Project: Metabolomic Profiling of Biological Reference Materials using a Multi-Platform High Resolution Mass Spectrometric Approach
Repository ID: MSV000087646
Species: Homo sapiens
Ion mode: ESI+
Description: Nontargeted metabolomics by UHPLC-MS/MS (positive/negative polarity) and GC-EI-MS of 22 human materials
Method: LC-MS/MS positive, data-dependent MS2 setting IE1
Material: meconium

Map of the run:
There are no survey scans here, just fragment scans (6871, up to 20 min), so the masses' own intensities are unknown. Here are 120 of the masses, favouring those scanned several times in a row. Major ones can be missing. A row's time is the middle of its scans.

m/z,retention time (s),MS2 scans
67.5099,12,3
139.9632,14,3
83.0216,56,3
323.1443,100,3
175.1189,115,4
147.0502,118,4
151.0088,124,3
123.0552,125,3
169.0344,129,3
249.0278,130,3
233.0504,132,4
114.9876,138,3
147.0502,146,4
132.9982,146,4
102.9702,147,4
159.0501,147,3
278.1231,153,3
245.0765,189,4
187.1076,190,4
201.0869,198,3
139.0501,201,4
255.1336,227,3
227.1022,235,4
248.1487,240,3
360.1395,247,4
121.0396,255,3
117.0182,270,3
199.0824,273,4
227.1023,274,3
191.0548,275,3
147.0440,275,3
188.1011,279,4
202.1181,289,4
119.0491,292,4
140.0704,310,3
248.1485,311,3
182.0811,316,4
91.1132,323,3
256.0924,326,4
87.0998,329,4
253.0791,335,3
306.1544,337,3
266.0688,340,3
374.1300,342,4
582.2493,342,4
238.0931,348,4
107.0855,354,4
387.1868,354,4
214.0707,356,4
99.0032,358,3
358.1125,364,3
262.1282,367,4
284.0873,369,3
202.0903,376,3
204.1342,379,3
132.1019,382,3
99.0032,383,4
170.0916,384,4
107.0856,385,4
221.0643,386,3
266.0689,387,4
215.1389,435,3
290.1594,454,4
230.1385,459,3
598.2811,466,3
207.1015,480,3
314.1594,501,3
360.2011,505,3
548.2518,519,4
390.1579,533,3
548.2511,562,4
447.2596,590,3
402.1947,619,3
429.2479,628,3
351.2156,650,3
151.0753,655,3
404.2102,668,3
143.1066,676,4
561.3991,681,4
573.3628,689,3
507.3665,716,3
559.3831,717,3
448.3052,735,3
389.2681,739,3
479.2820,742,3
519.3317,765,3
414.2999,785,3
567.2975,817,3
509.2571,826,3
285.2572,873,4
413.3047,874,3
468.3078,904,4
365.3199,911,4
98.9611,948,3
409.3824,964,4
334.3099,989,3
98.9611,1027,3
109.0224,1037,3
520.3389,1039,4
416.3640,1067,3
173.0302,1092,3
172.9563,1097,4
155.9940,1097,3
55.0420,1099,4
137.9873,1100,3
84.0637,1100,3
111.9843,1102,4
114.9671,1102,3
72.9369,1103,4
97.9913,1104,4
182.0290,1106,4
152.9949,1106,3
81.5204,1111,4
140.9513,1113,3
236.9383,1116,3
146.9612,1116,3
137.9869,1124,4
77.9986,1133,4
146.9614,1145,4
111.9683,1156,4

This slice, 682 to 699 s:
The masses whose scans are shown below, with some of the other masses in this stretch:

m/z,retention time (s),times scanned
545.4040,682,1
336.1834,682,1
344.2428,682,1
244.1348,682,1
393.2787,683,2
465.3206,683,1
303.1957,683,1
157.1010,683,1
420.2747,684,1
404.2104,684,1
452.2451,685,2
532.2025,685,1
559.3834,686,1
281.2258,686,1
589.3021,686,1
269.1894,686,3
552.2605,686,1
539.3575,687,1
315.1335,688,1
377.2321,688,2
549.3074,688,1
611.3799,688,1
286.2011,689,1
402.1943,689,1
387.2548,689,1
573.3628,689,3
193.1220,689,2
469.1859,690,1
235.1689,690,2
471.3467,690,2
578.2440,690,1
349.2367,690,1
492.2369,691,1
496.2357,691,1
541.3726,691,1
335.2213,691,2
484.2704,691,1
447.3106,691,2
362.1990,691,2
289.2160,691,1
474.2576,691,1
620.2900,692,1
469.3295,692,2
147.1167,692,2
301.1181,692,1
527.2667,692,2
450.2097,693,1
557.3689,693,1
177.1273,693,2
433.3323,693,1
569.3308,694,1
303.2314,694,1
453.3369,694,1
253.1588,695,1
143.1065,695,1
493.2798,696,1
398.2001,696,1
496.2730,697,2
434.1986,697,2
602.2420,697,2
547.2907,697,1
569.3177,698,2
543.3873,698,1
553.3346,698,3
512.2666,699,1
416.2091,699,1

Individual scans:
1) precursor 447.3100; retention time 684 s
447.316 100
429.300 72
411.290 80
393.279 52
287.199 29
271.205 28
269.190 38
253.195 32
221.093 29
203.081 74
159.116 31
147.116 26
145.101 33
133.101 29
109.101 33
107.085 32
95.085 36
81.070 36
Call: Neutral losses: H2O to 429.300, 2 H2O to 411.290, 3 H2O to 393.279. Low-mass fragments fit 159.116 C12H15+, 147.116 C11H15+, 145.101 C11H13+, 133.101 C10H13+, 109.101 C8H13+, 107.085 C8H11+, 95.085 C7H11+, 81.070 C6H9+.

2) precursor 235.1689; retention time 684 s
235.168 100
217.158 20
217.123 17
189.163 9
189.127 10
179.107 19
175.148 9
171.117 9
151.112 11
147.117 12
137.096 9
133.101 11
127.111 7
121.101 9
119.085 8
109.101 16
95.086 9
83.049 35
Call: Neutral losses: H2O to 217.158, C2H6O to 189.127, C4H8 to 179.107, C2H4O2 to 175.148. Low-mass fragments fit 151.112 C10H15O+, 147.117 C11H15+, 137.096 C9H13O+, 133.101 C10H13+, 121.101 C9H13+, 119.085 C9H11+, 109.101 C8H13+, 95.086 C7H11+, 83.049 C5H7O+.

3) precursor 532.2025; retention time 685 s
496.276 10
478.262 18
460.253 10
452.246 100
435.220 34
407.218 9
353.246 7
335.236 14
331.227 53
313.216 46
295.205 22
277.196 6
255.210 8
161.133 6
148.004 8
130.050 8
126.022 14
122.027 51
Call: Neutral losses: SO3 to 452.246. Low-mass fragments fit 161.133 C12H17+, 130.050 C5H8NO3+.

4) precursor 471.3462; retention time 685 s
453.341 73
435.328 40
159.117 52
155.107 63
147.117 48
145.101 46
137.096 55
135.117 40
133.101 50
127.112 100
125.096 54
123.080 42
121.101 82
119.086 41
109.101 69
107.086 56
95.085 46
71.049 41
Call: Low-mass fragments fit 159.117 C12H15+, 155.107 C9H15O2+, 147.117 C11H15+, 145.101 C11H13+, 137.096 C9H13O+, 135.117 C10H15+, 133.101 C10H13+, 127.112 C8H15O+, 125.096 C8H13O+, 123.080 C8H11O+, 121.101 C9H13+, 119.086 C9H11+, 109.101 C8H13+, 107.086 C8H11+, 95.085 C7H11+, 71.049 C4H7O+.

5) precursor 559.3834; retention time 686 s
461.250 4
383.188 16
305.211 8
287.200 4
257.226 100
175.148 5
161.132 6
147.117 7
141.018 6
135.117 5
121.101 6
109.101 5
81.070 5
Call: Tentative formulas, best first: C30H55O9+ 0.68. If right, neutral C30H54O9, [M+H]+. Under C30H55O9+: fragment formulas: 305.211 C19H29O3+, 287.200 C19H27O2+, 257.226 C19H29+, 175.148 C13H19+, 161.132 C12H17+, 147.117 C11H15+, 141.018 C6H5O4+, 135.117 C10H15+, 121.101 C9H13+, 109.101 C8H13+, 81.070 C6H9+.

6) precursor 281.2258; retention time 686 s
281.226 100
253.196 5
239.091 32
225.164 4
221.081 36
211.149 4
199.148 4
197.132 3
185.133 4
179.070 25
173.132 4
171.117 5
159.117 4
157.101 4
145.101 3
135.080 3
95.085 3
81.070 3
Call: Ion formula probably C21H29+. Another ion of the same compound would help confirm this.

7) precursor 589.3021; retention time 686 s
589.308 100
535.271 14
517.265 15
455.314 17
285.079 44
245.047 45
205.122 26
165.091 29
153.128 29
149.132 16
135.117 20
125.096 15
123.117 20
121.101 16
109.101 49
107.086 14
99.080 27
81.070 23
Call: Tentative formulas, best first: C33H41N4O6+ 0.08. Neutral losses: 3 H2O to 535.271. Low-mass fragments fit 153.128 C10H17O+, 149.132 C11H17+, 135.117 C10H15+, 125.096 C8H13O+, 123.117 C9H15+, 121.101 C9H13+, 109.101 C8H13+, 107.086 C8H11+, 99.080 C6H11O+, 81.070 C6H9+.

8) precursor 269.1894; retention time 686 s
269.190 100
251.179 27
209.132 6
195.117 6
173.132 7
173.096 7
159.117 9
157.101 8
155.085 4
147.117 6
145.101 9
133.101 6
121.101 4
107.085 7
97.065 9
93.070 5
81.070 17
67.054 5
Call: Composition C19H25O+; not identified further.
Annotated peaks: 269.190 C19H25O+ (precursor) | 251.179 C19H23+ (H2O lost) | 209.132 C16H17+ (C3H8O lost) | 195.117 C15H15+ (C4H10O lost) | 173.132 C13H17+ (C6H8O lost) | 173.096 C12H13O+ (C7H12 lost) | 159.117 C12H15+ (C7H10O lost) | 157.101 C12H13+ (C7H12O lost) | 155.085 C12H11+ (C7H14O lost) | 147.117 C11H15+ (C8H10O lost) | 145.101 C11H13+ (C8H12O lost) | 133.101 C10H13+ (C9H12O lost) | 121.101 C9H13+ (C10H12O lost) | 107.085 C8H11+ (C11H14O lost) | 97.065 C6H9O+ (C13H16 lost) | 93.070 C7H9+ (C12H16O lost) | 81.070 C6H9+ (C13H16O lost) | 67.054 C5H7+

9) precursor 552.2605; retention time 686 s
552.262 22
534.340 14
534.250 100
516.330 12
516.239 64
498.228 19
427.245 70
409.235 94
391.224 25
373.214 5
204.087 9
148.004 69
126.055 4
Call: Likely formula C26H43NO8S ([M+Na]+, ion C26H43NNaO8S+). Likely class: Steroids and steroid derivatives.
Annotated peaks: 552.262 C26H43NNaO8S+ (precursor) | 534.250 C26H41NNaO7S+ (H2O lost) | 427.245 C24H36NaO5+ (C2H7NO3S lost) | 204.087 C8H14NO5+ | 126.055 C6H8NO2+
Ranked candidates for C26H43NO8S [M+Na]+: 0.15 CC(C=CC(=O)NCCS(=O)(=O)O)C1CCC2C3C(O)C(O)C4CC(O)CCC4(C)C3CC(O)C12C | 0.85 not listed

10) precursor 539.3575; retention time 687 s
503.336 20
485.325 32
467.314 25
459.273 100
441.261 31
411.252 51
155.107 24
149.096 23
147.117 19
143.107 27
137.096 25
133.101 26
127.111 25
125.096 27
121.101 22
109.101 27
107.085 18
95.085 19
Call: Likely formula C30H50O8 ([M+H]+, ion C30H51O8+). Likely class: Prenol lipids.
Annotated peaks: 503.336 C30H47O6+ (2 H2O lost) | 485.325 C30H45O5+ (3 H2O lost) | 467.314 C30H43O4+ | 459.273 C27H39O6+ | 155.107 C9H15O2+ | 149.096 C10H13O+ | 147.117 C11H15+ | 143.107 C8H15O2+ | 137.096 C9H13O+ | 133.101 C10H13+ | 127.111 C8H15O+ | 125.096 C8H13O+ | 121.101 C9H13+ | 109.101 C8H13+ | 107.085 C8H11+ | 95.085 C7H11+

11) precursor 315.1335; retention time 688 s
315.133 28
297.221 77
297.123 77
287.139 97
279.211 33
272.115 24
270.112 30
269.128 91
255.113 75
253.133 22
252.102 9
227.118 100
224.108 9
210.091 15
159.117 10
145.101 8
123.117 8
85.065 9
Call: Likely formula C17H18N2O4 ([M+H]+, ion C17H19N2O4+).
Annotated peaks: 315.133 C17H19N2O4+ (precursor) | 297.123 C17H17N2O3+ (H2O lost) | 287.139 C16H19N2O3+ (CO lost) | 272.115 C15H16N2O3+• | 270.112 C16H16NO3+ (CH3NO lost) | 269.128 C16H17N2O2+ (CH2O2 lost) | 255.113 C15H15N2O2+ (C2H4O2 lost) | 253.133 C16H17N2O+ (CH2O3 lost) | 252.102 C16H14NO2+ (CH5NO2 lost) | 227.118 C14H15N2O+ (C3H4O3 lost) | 224.108 C15H14NO+ (C2H5NO3 lost) | 210.091 C14H12NO+ (C3H7NO3 lost) | 159.117 C12H15+ (C5H4N2O4 lost) | 145.101 C11H13+ (C6H6N2O4 lost) | 123.117 C9H15+ (C8H4N2O4 lost) | 85.065 C5H9O+
Ranked candidates for C17H18N2O4 [M+H]+: 0.18 C=CC1=C(C)C(=O)NC1=Cc1[nH]c(C=O)c(CCC(=O)O)c1C | 0.09 C=CC1=C(C)C(=Cc2[nH]c(C=O)c(CCC(=O)O)c2C)NC1=O | 0.73 not listed

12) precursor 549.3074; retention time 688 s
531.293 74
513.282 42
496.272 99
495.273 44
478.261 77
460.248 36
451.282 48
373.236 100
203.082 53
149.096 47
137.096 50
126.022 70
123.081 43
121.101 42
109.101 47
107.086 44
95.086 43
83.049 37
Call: Low-mass fragments fit 149.096 C10H13O+, 137.096 C9H13O+, 123.081 C8H11O+, 121.101 C9H13+, 109.101 C8H13+, 107.086 C8H11+, 95.086 C7H11+, 83.049 C5H7O+.

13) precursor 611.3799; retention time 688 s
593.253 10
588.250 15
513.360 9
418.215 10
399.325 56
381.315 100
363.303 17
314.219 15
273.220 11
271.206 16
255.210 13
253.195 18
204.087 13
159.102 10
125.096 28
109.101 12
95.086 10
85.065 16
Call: Ion formula probably C33H55O10+. Likely class: Steroids and steroid derivatives.
Annotated peaks: 399.325 C27H43O2+ | 381.315 C27H41O+ | 273.220 C19H29O+ | 271.206 C19H27O+ | 255.210 C19H27+ | 253.195 C19H25+ | 159.102 C8H15O3+ | 125.096 C8H13O+ | 109.101 C8H13+ | 95.086 C7H11+ | 85.065 C5H9O+

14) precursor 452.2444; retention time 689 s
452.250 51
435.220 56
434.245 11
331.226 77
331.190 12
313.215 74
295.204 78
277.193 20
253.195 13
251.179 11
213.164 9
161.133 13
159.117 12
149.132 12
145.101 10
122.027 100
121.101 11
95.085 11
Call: Low-mass fragments fit 161.133 C12H17+, 159.117 C12H15+, 149.132 C11H17+, 145.101 C11H13+, 121.101 C9H13+, 95.085 C7H11+.

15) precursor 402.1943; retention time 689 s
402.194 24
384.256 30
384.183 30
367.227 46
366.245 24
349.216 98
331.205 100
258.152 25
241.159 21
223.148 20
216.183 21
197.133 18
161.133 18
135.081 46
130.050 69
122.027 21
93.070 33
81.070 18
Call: Neutral losses: H2O to 384.183. Low-mass fragments fit 161.133 C12H17+, 135.081 C9H11O+, 130.050 C5H8NO3+, 93.070 C7H9+, 81.070 C6H9+.

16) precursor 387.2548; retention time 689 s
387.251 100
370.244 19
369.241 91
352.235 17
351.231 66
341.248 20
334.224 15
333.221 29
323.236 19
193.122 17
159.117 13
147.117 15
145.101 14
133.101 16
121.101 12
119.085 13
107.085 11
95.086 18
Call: Composition C24H35O4+; not identified further. Likely class: Steroids and steroid derivatives.
Annotated peaks: 387.251 C24H35O4+ (precursor) | 351.231 C24H31O2+ (2 H2O lost) | 341.248 C23H33O2+ (CH2O2 lost) | 333.221 C24H29O+ (3 H2O lost) | 323.236 C23H31O+ (CH2O2 + H2O lost) | 193.122 C12H17O2+ (C12H18O2 lost) | 159.117 C12H15+ | 147.117 C11H15+ | 145.101 C11H13+ | 133.101 C10H13+ | 121.101 C9H13+ | 119.085 C9H11+ | 107.085 C8H11+ | 95.086 C7H11+

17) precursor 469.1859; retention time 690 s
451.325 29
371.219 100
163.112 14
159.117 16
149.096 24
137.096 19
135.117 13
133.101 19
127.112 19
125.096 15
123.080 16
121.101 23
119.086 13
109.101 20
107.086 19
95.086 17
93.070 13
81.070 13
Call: Tentative formulas, best first: C21H34NaO8S+ 0.26. Low-mass fragments fit 163.112 C11H15O+, 159.117 C12H15+, 149.096 C10H13O+, 137.096 C9H13O+, 135.117 C10H15+, 133.101 C10H13+, 127.112 C8H15O+, 125.096 C8H13O+, 123.080 C8H11O+, 121.101 C9H13+, 119.086 C9H11+, 109.101 C8H13+, 107.086 C8H11+, 95.086 C7H11+, 93.070 C7H9+, 81.070 C6H9+.

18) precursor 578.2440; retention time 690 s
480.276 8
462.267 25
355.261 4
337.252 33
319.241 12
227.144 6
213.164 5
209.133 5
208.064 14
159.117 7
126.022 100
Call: Composition C26H44NO9S2+; not identified further. Likely class: Steroids and steroid derivatives.
Annotated peaks: 337.252 C24H33O+ | 319.241 C24H31+ | 227.144 C16H19O+ | 213.164 C16H21+ | 209.133 C16H17+ | 208.064 C7H14NO4S+ | 159.117 C12H15+ | 126.022 C2H8NO3S+

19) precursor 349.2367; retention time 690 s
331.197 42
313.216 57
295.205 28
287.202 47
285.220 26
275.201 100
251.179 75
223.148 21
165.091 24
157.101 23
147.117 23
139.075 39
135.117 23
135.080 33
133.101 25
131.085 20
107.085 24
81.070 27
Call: Likely formula C21H32O4 ([M+H]+, ion C21H33O4+).
Annotated peaks: 313.216 C21H29O2+ (2 H2O lost) | 295.205 C21H27O+ (3 H2O lost) | 287.202 C19H27O2+ (C2H6O2 lost) | 285.220 C20H29O+ (CH2O2 + H2O lost) | 275.201 C18H27O2+ (C3H6O2 lost) | 251.179 C19H23+ | 165.091 C10H13O2+ (C11H20O2 lost) | 157.101 C12H13+ (C9H20O4 lost) | 147.117 C11H15+ | 139.075 C8H11O2+ | 135.117 C10H15+ | 135.080 C9H11O+ | 133.101 C10H13+ | 131.085 C10H11+ | 107.085 C8H11+ | 81.070 C6H9+

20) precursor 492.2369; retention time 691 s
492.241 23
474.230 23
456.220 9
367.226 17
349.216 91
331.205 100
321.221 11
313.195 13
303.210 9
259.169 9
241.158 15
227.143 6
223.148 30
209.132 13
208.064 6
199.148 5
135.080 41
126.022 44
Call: Tentative formulas, best first: C21H38N3O8S+ 0.74. If right, neutral C21H37N3O8S, [M+H]+. Under C21H38N3O8S+: assigned product ions: 367.226 C16H35N2O5S+, 349.216 C16H33N2O4S+, 331.205 C16H31N2O3S+, 321.221 C15H33N2O3S+, 313.195 C16H29N2O2S+, 303.210 C15H31N2O2S+, 259.169 C17H23O2+, 241.158 C17H21O+, 227.143 C16H19O+, 208.064 C7H14NO4S+, 199.148 C15H19+, 135.080 C9H11O+, 126.022 C2H8NO3S+.

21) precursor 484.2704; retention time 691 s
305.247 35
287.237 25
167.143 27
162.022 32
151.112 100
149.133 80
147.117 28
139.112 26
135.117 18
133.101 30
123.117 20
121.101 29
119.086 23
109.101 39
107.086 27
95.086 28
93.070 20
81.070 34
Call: Tentative formulas, best first: C28H38NO6+ 0.19. Low-mass fragments fit 167.143 C11H19O+, 151.112 C10H15O+, 149.133 C11H17+, 147.117 C11H15+, 139.112 C9H15O+, 135.117 C10H15+, 133.101 C10H13+, 123.117 C9H15+, 121.101 C9H13+, 119.086 C9H11+, 109.101 C8H13+, 107.086 C8H11+, 95.086 C7H11+, 93.070 C7H9+, 81.070 C6H9+.

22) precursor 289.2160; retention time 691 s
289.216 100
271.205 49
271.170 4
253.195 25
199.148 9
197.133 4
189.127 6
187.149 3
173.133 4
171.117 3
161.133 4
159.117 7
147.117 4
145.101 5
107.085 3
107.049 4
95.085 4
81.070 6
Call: Composition C19H29O2+; not identified further.
Annotated peaks: 289.216 C19H29O2+ (precursor) | 271.205 C19H27O+ (H2O lost) | 253.195 C19H25+ (2 H2O lost) | 199.148 C15H19+ (C4H10O2 lost) | 189.127 C13H17O+ (C6H12O lost) | 187.149 C14H19+ (C5H10O2 lost) | 173.133 C13H17+ (C6H12O2 lost) | 171.117 C13H15+ (C6H14O2 lost) | 161.133 C12H17+ (C7H12O2 lost) | 159.117 C12H15+ (C7H14O2 lost) | 147.117 C11H15+ (C8H14O2 lost) | 145.101 C11H13+ (C8H16O2 lost) | 107.085 C8H11+ (C11H18O2 lost) | 107.049 C7H7O+ (C12H22O lost) | 95.085 C7H11+ (C12H18O2 lost) | 81.070 C6H9+

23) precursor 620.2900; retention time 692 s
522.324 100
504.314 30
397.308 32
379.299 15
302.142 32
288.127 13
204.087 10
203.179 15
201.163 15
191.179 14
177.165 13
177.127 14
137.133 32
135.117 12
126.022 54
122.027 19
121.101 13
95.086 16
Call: Low-mass fragments fit 137.133 C10H17+, 135.117 C10H15+, 121.101 C9H13+, 95.086 C7H11+.

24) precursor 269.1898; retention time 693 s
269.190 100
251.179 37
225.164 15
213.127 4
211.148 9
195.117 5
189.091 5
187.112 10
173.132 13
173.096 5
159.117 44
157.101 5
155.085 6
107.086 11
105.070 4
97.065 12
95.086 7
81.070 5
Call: Composition C19H25O+; not identified further. Likely class: Steroids and steroid derivatives.
Annotated peaks: 269.190 C19H25O+ (precursor) | 251.179 C19H23+ (H2O lost) | 225.164 C17H21+ (C2H4O lost) | 213.127 C15H17O+ (C4H8 lost) | 211.148 C16H19+ (C3H6O lost) | 195.117 C15H15+ (C4H10O lost) | 187.112 C13H15O+ (C6H10 lost) | 173.132 C13H17+ (C6H8O lost) | 173.096 C12H13O+ (C7H12 lost) | 159.117 C12H15+ (C7H10O lost) | 157.101 C12H13+ (C7H12O lost) | 155.085 C12H11+ (C7H14O lost) | 107.086 C8H11+ (C11H14O lost) | 105.070 C8H9+ (C11H16O lost) | 97.065 C6H9O+ (C13H16 lost) | 95.086 C7H11+ (C12H14O lost) | 81.070 C6H9+ (C13H16O lost)

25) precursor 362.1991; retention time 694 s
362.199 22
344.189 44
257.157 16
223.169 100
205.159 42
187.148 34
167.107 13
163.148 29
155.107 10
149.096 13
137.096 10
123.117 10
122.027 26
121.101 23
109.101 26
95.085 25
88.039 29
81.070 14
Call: Ion formula probably C17H32NO5S+.
Annotated peaks: 362.199 C17H32NO5S+ (precursor) | 344.189 C17H30NO4S+ (H2O lost) | 257.157 C14H25O2S+ (C3H7NO3 lost) | 223.169 C14H23O2+ (C3H9NO3S lost) | 205.159 C14H21O+ | 187.148 C14H19+ | 167.107 C10H15O2+ (C7H17NO3S lost) | 163.148 C12H19+ (C5H13NO5S lost) | 155.107 C9H15O2+ | 149.096 C10H13O+ | 137.096 C9H13O+ | 123.117 C9H15+ | 122.027 C3H8NO2S+ | 121.101 C9H13+ | 109.101 C8H13+ | 95.085 C7H11+ | 88.039 C3H6NO2+ | 81.070 C6H9+

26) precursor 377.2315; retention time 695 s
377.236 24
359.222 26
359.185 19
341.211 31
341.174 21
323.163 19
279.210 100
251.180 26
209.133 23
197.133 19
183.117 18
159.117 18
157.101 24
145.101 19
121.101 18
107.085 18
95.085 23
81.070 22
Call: Composition C22H33O5+; not identified further.
Annotated peaks: 377.236 C22H33O5+ (precursor) | 359.222 C22H31O4+ (H2O lost) | 341.211 C22H29O3+ (2 H2O lost) | 279.210 C21H27+ | 251.180 C19H23+ | 197.133 C15H17+ (C7H16O5 lost) | 183.117 C14H15+ (C8H18O5 lost) | 159.117 C12H15+ | 157.101 C12H13+ | 145.101 C11H13+ | 121.101 C9H13+ | 107.085 C8H11+ | 95.085 C7H11+ | 81.070 C6H9+

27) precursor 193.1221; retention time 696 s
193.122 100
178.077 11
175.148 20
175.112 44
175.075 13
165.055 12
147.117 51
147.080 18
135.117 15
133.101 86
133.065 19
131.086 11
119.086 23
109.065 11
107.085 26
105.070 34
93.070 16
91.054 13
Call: Composition C12H17O2+; not identified further.
Annotated peaks: 193.122 C12H17O2+ (precursor) | 175.112 C12H15O+ (H2O lost) | 147.117 C11H15+ (CH2O2 lost) | 147.080 C10H11O+ (C2H6O lost) | 135.117 C10H15+ (C2H2O2 lost) | 133.101 C10H13+ (C2H4O2 lost) | 133.065 C9H9O+ (C3H8O lost) | 131.086 C10H11+ (C2H6O2 lost) | 119.086 C9H11+ (C3H6O2 lost) | 109.065 C7H9O+ (C5H8O lost) | 107.085 C8H11+ (C4H6O2 lost) | 105.070 C8H9+ (C4H8O2 lost) | 93.070 C7H9+ (C5H8O2 lost) | 91.054 C7H7+ (C5H10O2 lost)

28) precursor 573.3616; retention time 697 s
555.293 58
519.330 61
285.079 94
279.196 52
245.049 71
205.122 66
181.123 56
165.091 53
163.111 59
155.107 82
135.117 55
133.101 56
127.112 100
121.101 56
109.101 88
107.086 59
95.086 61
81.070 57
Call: Ion formula probably C30H53O10+. Another ion of the same compound would help confirm this.
Annotated peaks: 519.330 C30H47O7+ (3 H2O lost) | 279.196 C17H27O3+ | 205.122 C13H17O2+ | 181.123 C11H17O2+ | 165.091 C10H13O2+ | 163.111 C11H15O+ | 155.107 C9H15O2+ | 135.117 C10H15+ | 133.101 C10H13+ | 127.112 C8H15O+ | 121.101 C9H13+ | 109.101 C8H13+ | 107.086 C8H11+ | 95.086 C7H11+ | 81.070 C6H9+

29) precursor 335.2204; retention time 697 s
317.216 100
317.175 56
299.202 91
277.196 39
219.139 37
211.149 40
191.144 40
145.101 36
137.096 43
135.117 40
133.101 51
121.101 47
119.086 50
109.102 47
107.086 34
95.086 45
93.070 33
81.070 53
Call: Ion formula probably C20H31O4+.
Annotated peaks: 191.144 C13H19O+ (C7H12O3 lost) | 145.101 C11H13+ (C9H18O4 lost) | 137.096 C9H13O+ (C11H18O3 lost) | 135.117 C10H15+ | 133.101 C10H13+ | 121.101 C9H13+ | 119.086 C9H11+ | 109.102 C8H13+ | 107.086 C8H11+ | 95.086 C7H11+ | 93.070 C7H9+ | 81.070 C6H9+

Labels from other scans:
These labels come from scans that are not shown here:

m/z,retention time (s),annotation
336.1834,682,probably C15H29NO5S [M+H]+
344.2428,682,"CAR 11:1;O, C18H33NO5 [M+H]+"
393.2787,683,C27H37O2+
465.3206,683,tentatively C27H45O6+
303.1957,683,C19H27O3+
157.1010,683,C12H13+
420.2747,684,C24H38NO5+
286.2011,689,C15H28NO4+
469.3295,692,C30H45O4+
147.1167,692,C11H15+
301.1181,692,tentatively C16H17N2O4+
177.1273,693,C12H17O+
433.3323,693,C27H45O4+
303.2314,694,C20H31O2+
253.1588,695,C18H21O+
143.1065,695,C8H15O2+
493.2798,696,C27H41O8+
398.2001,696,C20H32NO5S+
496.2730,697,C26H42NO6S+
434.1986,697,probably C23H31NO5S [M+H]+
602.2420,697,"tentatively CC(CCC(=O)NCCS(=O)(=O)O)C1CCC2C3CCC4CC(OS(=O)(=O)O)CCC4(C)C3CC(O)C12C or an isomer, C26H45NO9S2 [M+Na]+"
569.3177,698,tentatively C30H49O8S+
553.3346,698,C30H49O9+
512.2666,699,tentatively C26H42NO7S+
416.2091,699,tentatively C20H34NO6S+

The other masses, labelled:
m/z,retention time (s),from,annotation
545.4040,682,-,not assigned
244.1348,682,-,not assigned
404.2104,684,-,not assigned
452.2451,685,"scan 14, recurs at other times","not assigned (perhaps background, or a peak's tail)"
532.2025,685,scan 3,not assigned
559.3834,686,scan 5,not assigned
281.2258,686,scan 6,tentatively C21H29+
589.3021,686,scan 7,not assigned
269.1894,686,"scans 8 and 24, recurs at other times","C19H25O+ (perhaps background, or a peak's tail)"
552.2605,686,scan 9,probably C26H43NO8S [M+Na]+
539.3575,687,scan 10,probably C30H50O8 [M+H]+
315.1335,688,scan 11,probably C17H18N2O4 [M+H]+
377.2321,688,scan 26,C22H33O5+
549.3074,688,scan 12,not assigned
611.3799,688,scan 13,tentatively C33H55O10+
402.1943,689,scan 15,not assigned
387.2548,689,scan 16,C24H35O4+
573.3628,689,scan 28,tentatively C30H53O10+
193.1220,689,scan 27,C12H17O2+
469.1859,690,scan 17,not assigned
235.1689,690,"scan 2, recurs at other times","not assigned (perhaps background, or a peak's tail)"
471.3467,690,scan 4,not assigned
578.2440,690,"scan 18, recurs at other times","C26H44NO9S2+ (perhaps background, or a peak's tail)"
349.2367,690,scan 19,probably C21H32O4 [M+H]+
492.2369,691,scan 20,not assigned
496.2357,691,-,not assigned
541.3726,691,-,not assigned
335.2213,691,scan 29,tentatively C20H31O4+
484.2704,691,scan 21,not assigned
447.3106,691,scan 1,not assigned
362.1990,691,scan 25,tentatively C17H32NO5S+
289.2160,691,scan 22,C19H29O2+
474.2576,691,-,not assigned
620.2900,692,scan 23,not assigned
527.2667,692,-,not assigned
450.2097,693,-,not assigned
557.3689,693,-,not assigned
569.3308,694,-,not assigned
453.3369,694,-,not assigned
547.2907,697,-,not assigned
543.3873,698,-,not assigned